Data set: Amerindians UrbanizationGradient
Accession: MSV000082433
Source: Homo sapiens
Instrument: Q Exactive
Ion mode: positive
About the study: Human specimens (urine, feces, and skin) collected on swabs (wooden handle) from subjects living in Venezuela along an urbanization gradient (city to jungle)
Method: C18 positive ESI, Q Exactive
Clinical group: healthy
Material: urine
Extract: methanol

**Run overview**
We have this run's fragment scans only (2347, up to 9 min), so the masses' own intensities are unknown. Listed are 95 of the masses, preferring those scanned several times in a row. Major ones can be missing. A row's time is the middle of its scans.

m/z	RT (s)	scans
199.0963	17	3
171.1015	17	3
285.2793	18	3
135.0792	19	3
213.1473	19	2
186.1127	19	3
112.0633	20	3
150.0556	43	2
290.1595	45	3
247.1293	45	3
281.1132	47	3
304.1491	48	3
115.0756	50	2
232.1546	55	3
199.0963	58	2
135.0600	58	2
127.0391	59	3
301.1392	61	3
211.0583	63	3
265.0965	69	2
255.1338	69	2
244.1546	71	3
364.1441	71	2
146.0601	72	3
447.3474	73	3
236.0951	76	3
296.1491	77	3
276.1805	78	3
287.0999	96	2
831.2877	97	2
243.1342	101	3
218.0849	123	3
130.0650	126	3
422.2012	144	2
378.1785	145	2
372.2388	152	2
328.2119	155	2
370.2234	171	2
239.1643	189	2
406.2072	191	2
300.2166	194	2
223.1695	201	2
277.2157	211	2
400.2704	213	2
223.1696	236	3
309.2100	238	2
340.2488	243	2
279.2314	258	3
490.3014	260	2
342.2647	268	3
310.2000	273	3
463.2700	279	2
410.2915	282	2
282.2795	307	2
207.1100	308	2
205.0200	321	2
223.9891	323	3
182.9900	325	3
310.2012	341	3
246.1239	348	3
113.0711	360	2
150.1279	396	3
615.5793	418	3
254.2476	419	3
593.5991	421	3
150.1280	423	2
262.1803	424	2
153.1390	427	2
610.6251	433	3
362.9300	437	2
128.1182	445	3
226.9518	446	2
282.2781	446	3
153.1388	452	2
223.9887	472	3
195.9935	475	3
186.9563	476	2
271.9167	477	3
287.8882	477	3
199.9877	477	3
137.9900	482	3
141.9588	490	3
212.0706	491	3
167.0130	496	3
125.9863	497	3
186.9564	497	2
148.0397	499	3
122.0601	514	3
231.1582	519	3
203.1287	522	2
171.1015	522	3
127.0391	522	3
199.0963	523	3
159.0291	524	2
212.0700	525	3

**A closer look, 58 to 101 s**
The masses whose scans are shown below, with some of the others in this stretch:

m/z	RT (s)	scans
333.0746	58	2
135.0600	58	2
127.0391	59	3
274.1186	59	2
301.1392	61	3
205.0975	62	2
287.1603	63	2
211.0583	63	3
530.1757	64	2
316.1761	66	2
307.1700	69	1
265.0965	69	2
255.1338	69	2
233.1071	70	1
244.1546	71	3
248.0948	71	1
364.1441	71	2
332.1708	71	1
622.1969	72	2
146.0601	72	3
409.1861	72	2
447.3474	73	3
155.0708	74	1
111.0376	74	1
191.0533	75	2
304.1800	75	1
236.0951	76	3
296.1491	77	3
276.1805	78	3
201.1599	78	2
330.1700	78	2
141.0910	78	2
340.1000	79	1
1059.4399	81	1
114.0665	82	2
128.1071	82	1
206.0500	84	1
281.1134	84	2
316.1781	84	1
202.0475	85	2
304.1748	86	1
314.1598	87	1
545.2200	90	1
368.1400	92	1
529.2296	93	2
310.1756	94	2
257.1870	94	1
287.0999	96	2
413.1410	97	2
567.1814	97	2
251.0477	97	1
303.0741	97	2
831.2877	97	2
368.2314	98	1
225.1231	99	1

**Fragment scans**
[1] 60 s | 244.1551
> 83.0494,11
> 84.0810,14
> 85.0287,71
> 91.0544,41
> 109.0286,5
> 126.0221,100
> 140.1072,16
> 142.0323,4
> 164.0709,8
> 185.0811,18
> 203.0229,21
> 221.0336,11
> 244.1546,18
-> acylcarnitine; CAR 5:1; C12H21NO4; [M+H]+.
Peak formulas, by exact mass: m/z 244.1546 C12H22NO4+ precursor; m/z 185.0811 C9H13O4+ (C3H9N lost); m/z 164.0709 C9H10NO2+; m/z 140.1072 C8H14NO+; m/z 109.0286 C6H5O2+; m/z 91.0544 C7H7+; m/z 85.0287 C4H5O2+; m/z 84.0810 C5H10N+; m/z 83.0494 C5H7O+

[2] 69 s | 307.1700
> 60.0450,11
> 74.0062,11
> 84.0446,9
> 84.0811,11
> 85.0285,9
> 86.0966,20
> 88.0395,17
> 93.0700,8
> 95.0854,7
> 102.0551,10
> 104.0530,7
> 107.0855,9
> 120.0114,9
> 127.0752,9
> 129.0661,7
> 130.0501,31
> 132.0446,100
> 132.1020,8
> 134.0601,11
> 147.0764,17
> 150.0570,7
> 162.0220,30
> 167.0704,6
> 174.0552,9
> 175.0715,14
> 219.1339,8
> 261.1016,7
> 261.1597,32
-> Fragments with one fitting formula: 147.0764 C5H11N2O3+, 130.0501 C5H8NO3+, 129.0661 C5H9N2O2+, 107.0855 C8H11+, 102.0551 C4H8NO2+, 95.0854 C7H11+, 93.0700 C7H9+, 88.0395 C3H6NO2+, 86.0966 C5H12N+, 85.0285 C4H5O2+, 84.0811 C5H10N+, 84.0446 C4H6NO+, 60.0450 C2H6NO+.

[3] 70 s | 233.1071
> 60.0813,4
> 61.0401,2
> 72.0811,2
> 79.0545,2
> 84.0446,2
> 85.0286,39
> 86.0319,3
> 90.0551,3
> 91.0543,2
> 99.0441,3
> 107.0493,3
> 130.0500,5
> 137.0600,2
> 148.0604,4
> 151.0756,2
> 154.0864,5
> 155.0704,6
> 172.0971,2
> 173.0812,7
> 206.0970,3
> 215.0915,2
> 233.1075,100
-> Formula candidates: C8H17N4O2S+ 0.09. Fragments with one fitting formula: 90.0551 C3H8NO2+, 85.0286 C4H5O2+, 60.0813 C3H10N+.

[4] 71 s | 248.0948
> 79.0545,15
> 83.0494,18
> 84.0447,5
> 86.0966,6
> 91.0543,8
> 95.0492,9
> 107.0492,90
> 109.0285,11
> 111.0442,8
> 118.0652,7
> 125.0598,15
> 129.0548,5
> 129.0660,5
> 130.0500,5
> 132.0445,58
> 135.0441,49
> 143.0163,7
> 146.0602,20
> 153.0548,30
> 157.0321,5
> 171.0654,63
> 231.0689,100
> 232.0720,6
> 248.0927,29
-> Best ion formula, uncertain: C13H14NO4+. Estimated probability 0.77.
Peak formulas, by exact mass: m/z 248.0927 C13H14NO4+ precursor; m/z 171.0654 C8H11O4+ (C5H3N lost); m/z 153.0548 C8H9O3+ (C5H5NO lost); m/z 146.0602 C9H8NO+; m/z 135.0441 C8H7O2+; m/z 132.0445 C8H6NO+; m/z 130.0500 C5H8NO3+; m/z 129.0548 C6H9O3+; m/z 125.0598 C7H9O2+; m/z 118.0652 C8H8N+; m/z 111.0442 C6H7O2+; m/z 109.0285 C6H5O2+; m/z 107.0492 C7H7O+; m/z 95.0492 C6H7O+; m/z 91.0543 C7H7+; m/z 84.0447 C4H6NO+; m/z 83.0494 C5H7O+; m/z 79.0545 C6H7+

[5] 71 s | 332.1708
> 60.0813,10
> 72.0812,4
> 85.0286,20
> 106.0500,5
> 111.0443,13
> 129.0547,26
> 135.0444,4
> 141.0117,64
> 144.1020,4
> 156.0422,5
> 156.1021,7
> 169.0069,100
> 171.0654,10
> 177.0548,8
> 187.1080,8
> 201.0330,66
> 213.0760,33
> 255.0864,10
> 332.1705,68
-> Best ion formula, uncertain: C15H26NO7+. Much of the strong signal is not assigned to this ion.

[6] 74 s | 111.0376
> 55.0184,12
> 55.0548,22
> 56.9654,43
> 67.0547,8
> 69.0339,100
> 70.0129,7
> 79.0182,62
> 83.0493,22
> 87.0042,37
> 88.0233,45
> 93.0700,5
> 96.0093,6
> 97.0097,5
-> No annotation.

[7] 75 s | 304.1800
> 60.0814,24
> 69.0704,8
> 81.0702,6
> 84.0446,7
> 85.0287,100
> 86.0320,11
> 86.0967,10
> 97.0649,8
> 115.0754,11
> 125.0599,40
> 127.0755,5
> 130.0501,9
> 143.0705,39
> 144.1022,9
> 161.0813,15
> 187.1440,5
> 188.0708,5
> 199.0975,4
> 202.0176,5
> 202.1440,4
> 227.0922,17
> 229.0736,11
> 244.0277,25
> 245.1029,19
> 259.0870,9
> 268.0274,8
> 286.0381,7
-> Fragments with one fitting formula: 86.0967 C5H12N+, 85.0287 C4H5O2+, 84.0446 C4H6NO+, 81.0702 C6H9+, 69.0704 C5H9+, 60.0814 C3H10N+.

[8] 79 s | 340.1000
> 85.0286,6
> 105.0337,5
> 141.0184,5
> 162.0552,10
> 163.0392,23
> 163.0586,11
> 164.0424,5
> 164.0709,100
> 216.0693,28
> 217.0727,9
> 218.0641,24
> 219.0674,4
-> Formula candidates: C19H18NO3S+ 0.57. The first would be C19H17NO3S as [M+H]+. Assuming C19H18NO3S+: fragments: 218.0641 C12H12NOS+, 164.0709 C9H10NO2+, 163.0586 C10H11S+, 163.0392 C9H7O3+, 162.0552 C9H8NO2+, 105.0337 C7H5O+, 85.0286 C4H5O2+.

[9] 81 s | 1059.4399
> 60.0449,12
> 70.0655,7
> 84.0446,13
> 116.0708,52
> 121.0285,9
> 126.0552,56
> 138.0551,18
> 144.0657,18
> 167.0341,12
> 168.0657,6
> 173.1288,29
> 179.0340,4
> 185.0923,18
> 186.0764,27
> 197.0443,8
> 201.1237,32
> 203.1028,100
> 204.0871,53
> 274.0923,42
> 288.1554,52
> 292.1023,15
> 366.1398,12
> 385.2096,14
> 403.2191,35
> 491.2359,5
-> Fragments with one fitting formula: 144.0657 C6H10NO3+, 116.0708 C5H10NO2+, 84.0446 C4H6NO+, 70.0655 C4H8N+, 60.0449 C2H6NO+.

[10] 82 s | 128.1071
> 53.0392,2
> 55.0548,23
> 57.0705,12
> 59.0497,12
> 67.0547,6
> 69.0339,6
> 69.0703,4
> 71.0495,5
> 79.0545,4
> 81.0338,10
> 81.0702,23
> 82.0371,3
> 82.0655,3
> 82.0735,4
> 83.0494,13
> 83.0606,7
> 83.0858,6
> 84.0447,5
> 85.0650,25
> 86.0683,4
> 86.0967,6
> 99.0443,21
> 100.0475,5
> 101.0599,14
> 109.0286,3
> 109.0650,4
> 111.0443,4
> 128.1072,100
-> C7H14NO+; most likely C7H13NO as [M+H]+. No structure assigned. Estimated probability 0.73.
Peak formulas, by exact mass: m/z 128.1072 C7H14NO+ precursor; m/z 86.0967 C5H12N+ (C2H2O lost); m/z 85.0650 C5H9O+ (C2H5N lost); m/z 84.0447 C4H6NO+ (C3H8 lost); m/z 83.0858 C6H11+ (CH3NO lost); m/z 83.0494 C5H7O+ (C2H7N lost); m/z 82.0655 C5H8N+ (C2H6O lost); m/z 81.0702 C6H9+ (CH5NO lost); m/z 79.0545 C6H7+; m/z 71.0495 C4H7O+ (C3H7N lost); m/z 69.0703 C5H9+ (C2H5NO lost); m/z 69.0339 C4H5O+ (C3H9N lost); m/z 67.0547 C5H7+ (C2H7NO lost); m/z 59.0497 C3H7O+ (C4H7N lost); m/z 57.0705 C4H9+ (C3H5NO lost); m/z 55.0548 C4H7+ (C3H7NO lost); m/z 53.0392 C4H5+ (C3H9NO lost)
Ranked candidates for C7H13NO [M+H]+: 0.11 3-quinuclidinol, OC1CN2CCC1CC2; 0.03 1-amino-5-methylhex-4-en-3-one, CC(C)=CC(=O)CCN; 0.86 none of these

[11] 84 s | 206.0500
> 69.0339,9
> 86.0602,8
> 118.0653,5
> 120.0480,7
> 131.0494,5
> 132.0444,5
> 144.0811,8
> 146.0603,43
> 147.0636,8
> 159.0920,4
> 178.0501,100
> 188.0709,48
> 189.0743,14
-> Likely calcium adduct ion: CaC6H15N2OCl+. Estimated probability 0.60.

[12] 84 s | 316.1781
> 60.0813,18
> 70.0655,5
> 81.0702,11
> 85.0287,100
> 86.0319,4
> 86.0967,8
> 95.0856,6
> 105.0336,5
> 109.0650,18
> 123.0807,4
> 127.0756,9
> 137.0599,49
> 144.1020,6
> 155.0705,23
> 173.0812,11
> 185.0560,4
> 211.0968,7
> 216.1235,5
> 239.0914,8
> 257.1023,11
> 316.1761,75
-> A weak lead: CAR 8:2;O2, C15H25NO6, [M+H]+. Estimated probability 0.83.
Peak formulas, by exact mass: m/z 316.1761 C15H26NO6+ precursor; m/z 257.1023 C12H17O6+ (C3H9N lost); m/z 239.0914 C12H15O5+; m/z 216.1235 C10H18NO4+; m/z 211.0968 C11H15O4+; m/z 173.0812 C8H13O4+; m/z 155.0705 C8H11O3+; m/z 144.1020 C7H14NO2+; m/z 137.0599 C8H9O2+; m/z 127.0756 C7H11O2+; m/z 123.0807 C8H11O+; m/z 109.0650 C7H9O+; m/z 105.0336 C7H5O+; m/z 95.0856 C7H11+; m/z 86.0967 C5H12N+; m/z 85.0287 C4H5O2+; m/z 81.0702 C6H9+; m/z 70.0655 C4H8N+; m/z 60.0813 C3H10N+

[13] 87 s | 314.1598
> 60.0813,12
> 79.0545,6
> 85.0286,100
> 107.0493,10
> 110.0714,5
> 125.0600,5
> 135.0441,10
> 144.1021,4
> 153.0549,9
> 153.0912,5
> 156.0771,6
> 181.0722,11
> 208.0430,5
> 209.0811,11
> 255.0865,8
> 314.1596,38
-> C15H24NO6+; most likely C15H23NO6 as [M+H]+. No structure assigned. Estimated probability 0.91. Class: Fatty Acyls.
Peak formulas, by exact mass: m/z 314.1596 C15H24NO6+ precursor; m/z 255.0865 C12H15O6+ (C3H9N lost); m/z 209.0811 C11H13O4+; m/z 153.0912 C9H13O2+; m/z 153.0549 C8H9O3+; m/z 144.1021 C7H14NO2+; m/z 135.0441 C8H7O2+; m/z 125.0600 C7H9O2+; m/z 107.0493 C7H7O+; m/z 85.0286 C4H5O2+; m/z 79.0545 C6H7+; m/z 60.0813 C3H10N+

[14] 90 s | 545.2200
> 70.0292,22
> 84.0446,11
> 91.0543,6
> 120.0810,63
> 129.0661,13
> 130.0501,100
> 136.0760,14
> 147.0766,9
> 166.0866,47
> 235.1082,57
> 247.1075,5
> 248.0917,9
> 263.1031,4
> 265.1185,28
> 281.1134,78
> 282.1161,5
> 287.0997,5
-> Fragments with one fitting formula: 147.0766 C5H11N2O3+, 136.0760 C8H10NO+, 130.0501 C5H8NO3+, 129.0661 C5H9N2O2+, 120.0810 C8H10N+, 91.0543 C7H7+, 84.0446 C4H6NO+, 70.0292 C3H4NO+.

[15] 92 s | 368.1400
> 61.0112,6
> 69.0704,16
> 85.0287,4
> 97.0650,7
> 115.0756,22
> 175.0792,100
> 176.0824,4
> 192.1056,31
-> Fragments with one fitting formula: 115.0756 C6H11O2+, 69.0704 C5H9+.

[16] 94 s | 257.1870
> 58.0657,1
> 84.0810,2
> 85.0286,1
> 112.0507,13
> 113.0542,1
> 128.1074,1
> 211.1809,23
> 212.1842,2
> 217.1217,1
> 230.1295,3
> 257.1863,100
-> C13H25N2O3+; most likely C13H24N2O3 as [M+H]+. No structure assigned. This scan alone may not settle the call. Estimated probability 0.77.
Peak formulas, by exact mass: m/z 257.1863 C13H25N2O3+ precursor; m/z 211.1809 C12H23N2O+ (CH2O2 lost); m/z 128.1074 C7H14NO+; m/z 85.0286 C4H5O2+; m/z 84.0810 C5H10N+; m/z 58.0657 C3H8N+

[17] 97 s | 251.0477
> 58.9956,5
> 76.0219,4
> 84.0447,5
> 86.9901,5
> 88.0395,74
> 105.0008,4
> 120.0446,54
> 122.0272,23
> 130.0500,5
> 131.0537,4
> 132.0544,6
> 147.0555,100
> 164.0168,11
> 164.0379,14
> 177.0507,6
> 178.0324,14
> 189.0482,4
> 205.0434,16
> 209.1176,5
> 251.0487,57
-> C11H11N2O3S+; most likely C11H10N2O3S as [M+H]+. No structure assigned. Estimated probability 0.73.
Peak formulas, by exact mass: m/z 251.0487 C11H11N2O3S+ precursor; m/z 205.0434 C10H9N2OS+ (CH2O2 lost); m/z 189.0482 C10H9N2S+ (CH2O3 lost); m/z 178.0324 C9H8NOS+ (C2H3NO2 lost); m/z 164.0168 C8H6NOS+ (C3H5NO2 lost); m/z 147.0555 C8H7N2O+; m/z 130.0500 C5H8NO3+; m/z 120.0446 C7H6NO+; m/z 105.0008 C3H5O2S+; m/z 88.0395 C3H6NO2+; m/z 86.9901 C3H3OS+; m/z 84.0447 C4H6NO+; m/z 76.0219 C2H6NS+; m/z 58.9956 C2H3S+

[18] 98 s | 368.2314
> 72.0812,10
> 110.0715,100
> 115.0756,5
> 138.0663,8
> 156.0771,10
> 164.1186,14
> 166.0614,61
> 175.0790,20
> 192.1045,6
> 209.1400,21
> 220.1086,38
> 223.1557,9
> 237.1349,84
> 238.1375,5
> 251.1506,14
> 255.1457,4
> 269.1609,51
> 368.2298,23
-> Tentatively CC(C)CC(NC(=O)C(Cc1cnc[nH]1)NC(=O)C(N)C(C)C)C(=O)O or a related isomer (C17H29N5O4, [M+H]+). Estimated probability 0.52. Class: Polypeptides.
Peak formulas, by exact mass: m/z 368.2298 C17H30N5O4+ precursor; m/z 269.1609 C12H21N4O3+ (C5H9NO lost); m/z 255.1457 C11H19N4O3+; m/z 251.1506 C12H19N4O2+; m/z 237.1349 C11H17N4O2+; m/z 223.1557 C11H19N4O+; m/z 220.1086 C11H14N3O2+; m/z 209.1400 C10H17N4O+; m/z 166.0614 C7H8N3O2+; m/z 164.1186 C9H14N3+; m/z 156.0771 C6H10N3O2+; m/z 138.0663 C6H8N3O+; m/z 115.0756 C6H11O2+; m/z 110.0715 C5H8N3+; m/z 72.0812 C4H10N+
Ranked candidates for C17H29N5O4 [M+H]+: 0.12 CCC(C)C(NC(=O)C(Cc1cnc[nH]1)NC(=O)C(N)C(C)C)C(=O)O; 0.12 CC(C)CC(NC(=O)C(Cc1cnc[nH]1)NC(=O)C(N)C(C)C)C(=O)O; 0.76 none of these

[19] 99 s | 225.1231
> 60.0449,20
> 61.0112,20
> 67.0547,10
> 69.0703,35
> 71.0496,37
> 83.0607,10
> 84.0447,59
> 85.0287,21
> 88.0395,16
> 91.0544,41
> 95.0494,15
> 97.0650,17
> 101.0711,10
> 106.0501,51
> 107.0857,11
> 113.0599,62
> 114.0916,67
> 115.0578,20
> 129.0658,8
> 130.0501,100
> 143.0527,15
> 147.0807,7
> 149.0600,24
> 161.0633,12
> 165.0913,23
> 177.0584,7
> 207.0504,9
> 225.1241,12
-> Best ion formula, uncertain: C11H17N2O3+. Estimated probability 0.90. Class: Carboxylic acids and derivatives. This scan alone may not settle the call.
Peak formulas, by exact mass: m/z 225.1241 C11H17N2O3+ precursor; m/z 165.0913 C10H13O2+ (CH4N2O lost); m/z 149.0600 C9H9O2+ (C2H8N2O lost); m/z 147.0807 C10H11O+ (CH6N2O2 lost); m/z 130.0501 C5H8NO3+ (C6H9N lost); m/z 129.0658 C5H9N2O2+ (C6H8O lost); m/z 114.0916 C6H12NO+; m/z 113.0599 C6H9O2+; m/z 107.0857 C8H11+; m/z 106.0501 C3H8NO3+; m/z 101.0711 C4H9N2O+; m/z 97.0650 C6H9O+; m/z 95.0494 C6H7O+; m/z 91.0544 C7H7+; m/z 88.0395 C3H6NO2+; m/z 85.0287 C4H5O2+; m/z 84.0447 C4H6NO+; m/z 83.0607 C4H7N2+; m/z 71.0496 C4H7O+; m/z 69.0703 C5H9+; m/z 67.0547 C5H7+; m/z 60.0449 C2H6NO+
Ranked candidates for C11H18N2O4 [M+H-H2O]+: 0.11 5-amino-2-(hex-2-enoylamino)-5-oxopentanoic acid, CCCC=CC(=O)NC(CCC(N)=O)C(=O)O (in silico); 0.89 none of these

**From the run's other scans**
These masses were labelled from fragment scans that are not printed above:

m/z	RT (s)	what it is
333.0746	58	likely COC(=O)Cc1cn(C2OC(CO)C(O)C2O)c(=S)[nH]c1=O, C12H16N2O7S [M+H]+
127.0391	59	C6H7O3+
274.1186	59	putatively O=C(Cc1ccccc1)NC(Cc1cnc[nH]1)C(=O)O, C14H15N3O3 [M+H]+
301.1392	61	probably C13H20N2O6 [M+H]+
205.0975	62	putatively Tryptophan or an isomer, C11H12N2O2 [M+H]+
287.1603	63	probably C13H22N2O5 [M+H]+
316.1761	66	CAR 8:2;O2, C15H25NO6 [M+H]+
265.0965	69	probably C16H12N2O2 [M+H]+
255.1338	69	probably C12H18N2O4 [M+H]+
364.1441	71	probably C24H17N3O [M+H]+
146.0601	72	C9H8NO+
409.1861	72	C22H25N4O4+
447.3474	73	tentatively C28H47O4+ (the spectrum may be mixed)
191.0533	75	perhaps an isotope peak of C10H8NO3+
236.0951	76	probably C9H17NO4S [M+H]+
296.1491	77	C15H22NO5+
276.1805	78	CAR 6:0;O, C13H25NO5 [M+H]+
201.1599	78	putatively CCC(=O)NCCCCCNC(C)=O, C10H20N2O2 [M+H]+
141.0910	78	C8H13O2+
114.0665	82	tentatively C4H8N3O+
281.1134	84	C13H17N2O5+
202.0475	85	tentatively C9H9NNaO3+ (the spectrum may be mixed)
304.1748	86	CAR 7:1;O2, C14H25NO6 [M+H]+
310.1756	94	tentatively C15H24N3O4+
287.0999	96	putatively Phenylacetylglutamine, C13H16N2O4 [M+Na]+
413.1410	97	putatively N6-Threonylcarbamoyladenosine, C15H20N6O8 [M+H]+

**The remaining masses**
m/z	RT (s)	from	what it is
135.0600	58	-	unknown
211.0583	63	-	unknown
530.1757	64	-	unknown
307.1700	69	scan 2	unknown
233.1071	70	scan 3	unknown
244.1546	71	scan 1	CAR 5:1, C12H21NO4 [M+H]+
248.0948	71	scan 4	tentatively C13H14NO4+
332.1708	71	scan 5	tentatively C15H26NO7+ (the spectrum may be mixed)
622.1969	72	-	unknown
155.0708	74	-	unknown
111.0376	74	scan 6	unknown
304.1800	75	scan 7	unknown
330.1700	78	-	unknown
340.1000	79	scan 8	unknown
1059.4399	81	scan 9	unknown
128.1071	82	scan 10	probably C7H13NO [M+H]+
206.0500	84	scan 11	probably a calcium adduct ion
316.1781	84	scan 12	tentatively CAR 8:2;O2, C15H25NO6 [M+H]+
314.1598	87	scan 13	probably C15H23NO6 [M+H]+
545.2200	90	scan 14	unknown
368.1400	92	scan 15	unknown
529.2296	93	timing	probably [2M+H]+ of the molecule that gives 287.0999 (putatively Phenylacetylglutamine)
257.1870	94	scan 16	probably C13H24N2O3 [M+H]+
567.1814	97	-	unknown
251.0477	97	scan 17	probably C11H10N2O3S [M+H]+
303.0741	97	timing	probably [M+K]+ of the molecule that gives 287.0999 (putatively Phenylacetylglutamine)
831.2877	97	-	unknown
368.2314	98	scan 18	tentatively CC(C)CC(NC(=O)C(Cc1cnc[nH]1)NC(=O)C(N)C(C)C)C(=O)O or an isomer, C17H29N5O4 [M+H]+
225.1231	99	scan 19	tentatively C11H17N2O3+

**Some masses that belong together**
- At 96 s, 3 masses probably come from one molecule, putatively Phenylacetylglutamine (C13H16N2O4): 287.0999 [M+Na]+, 303.0741 [M+K]+ and 529.2296 [2M+H]+.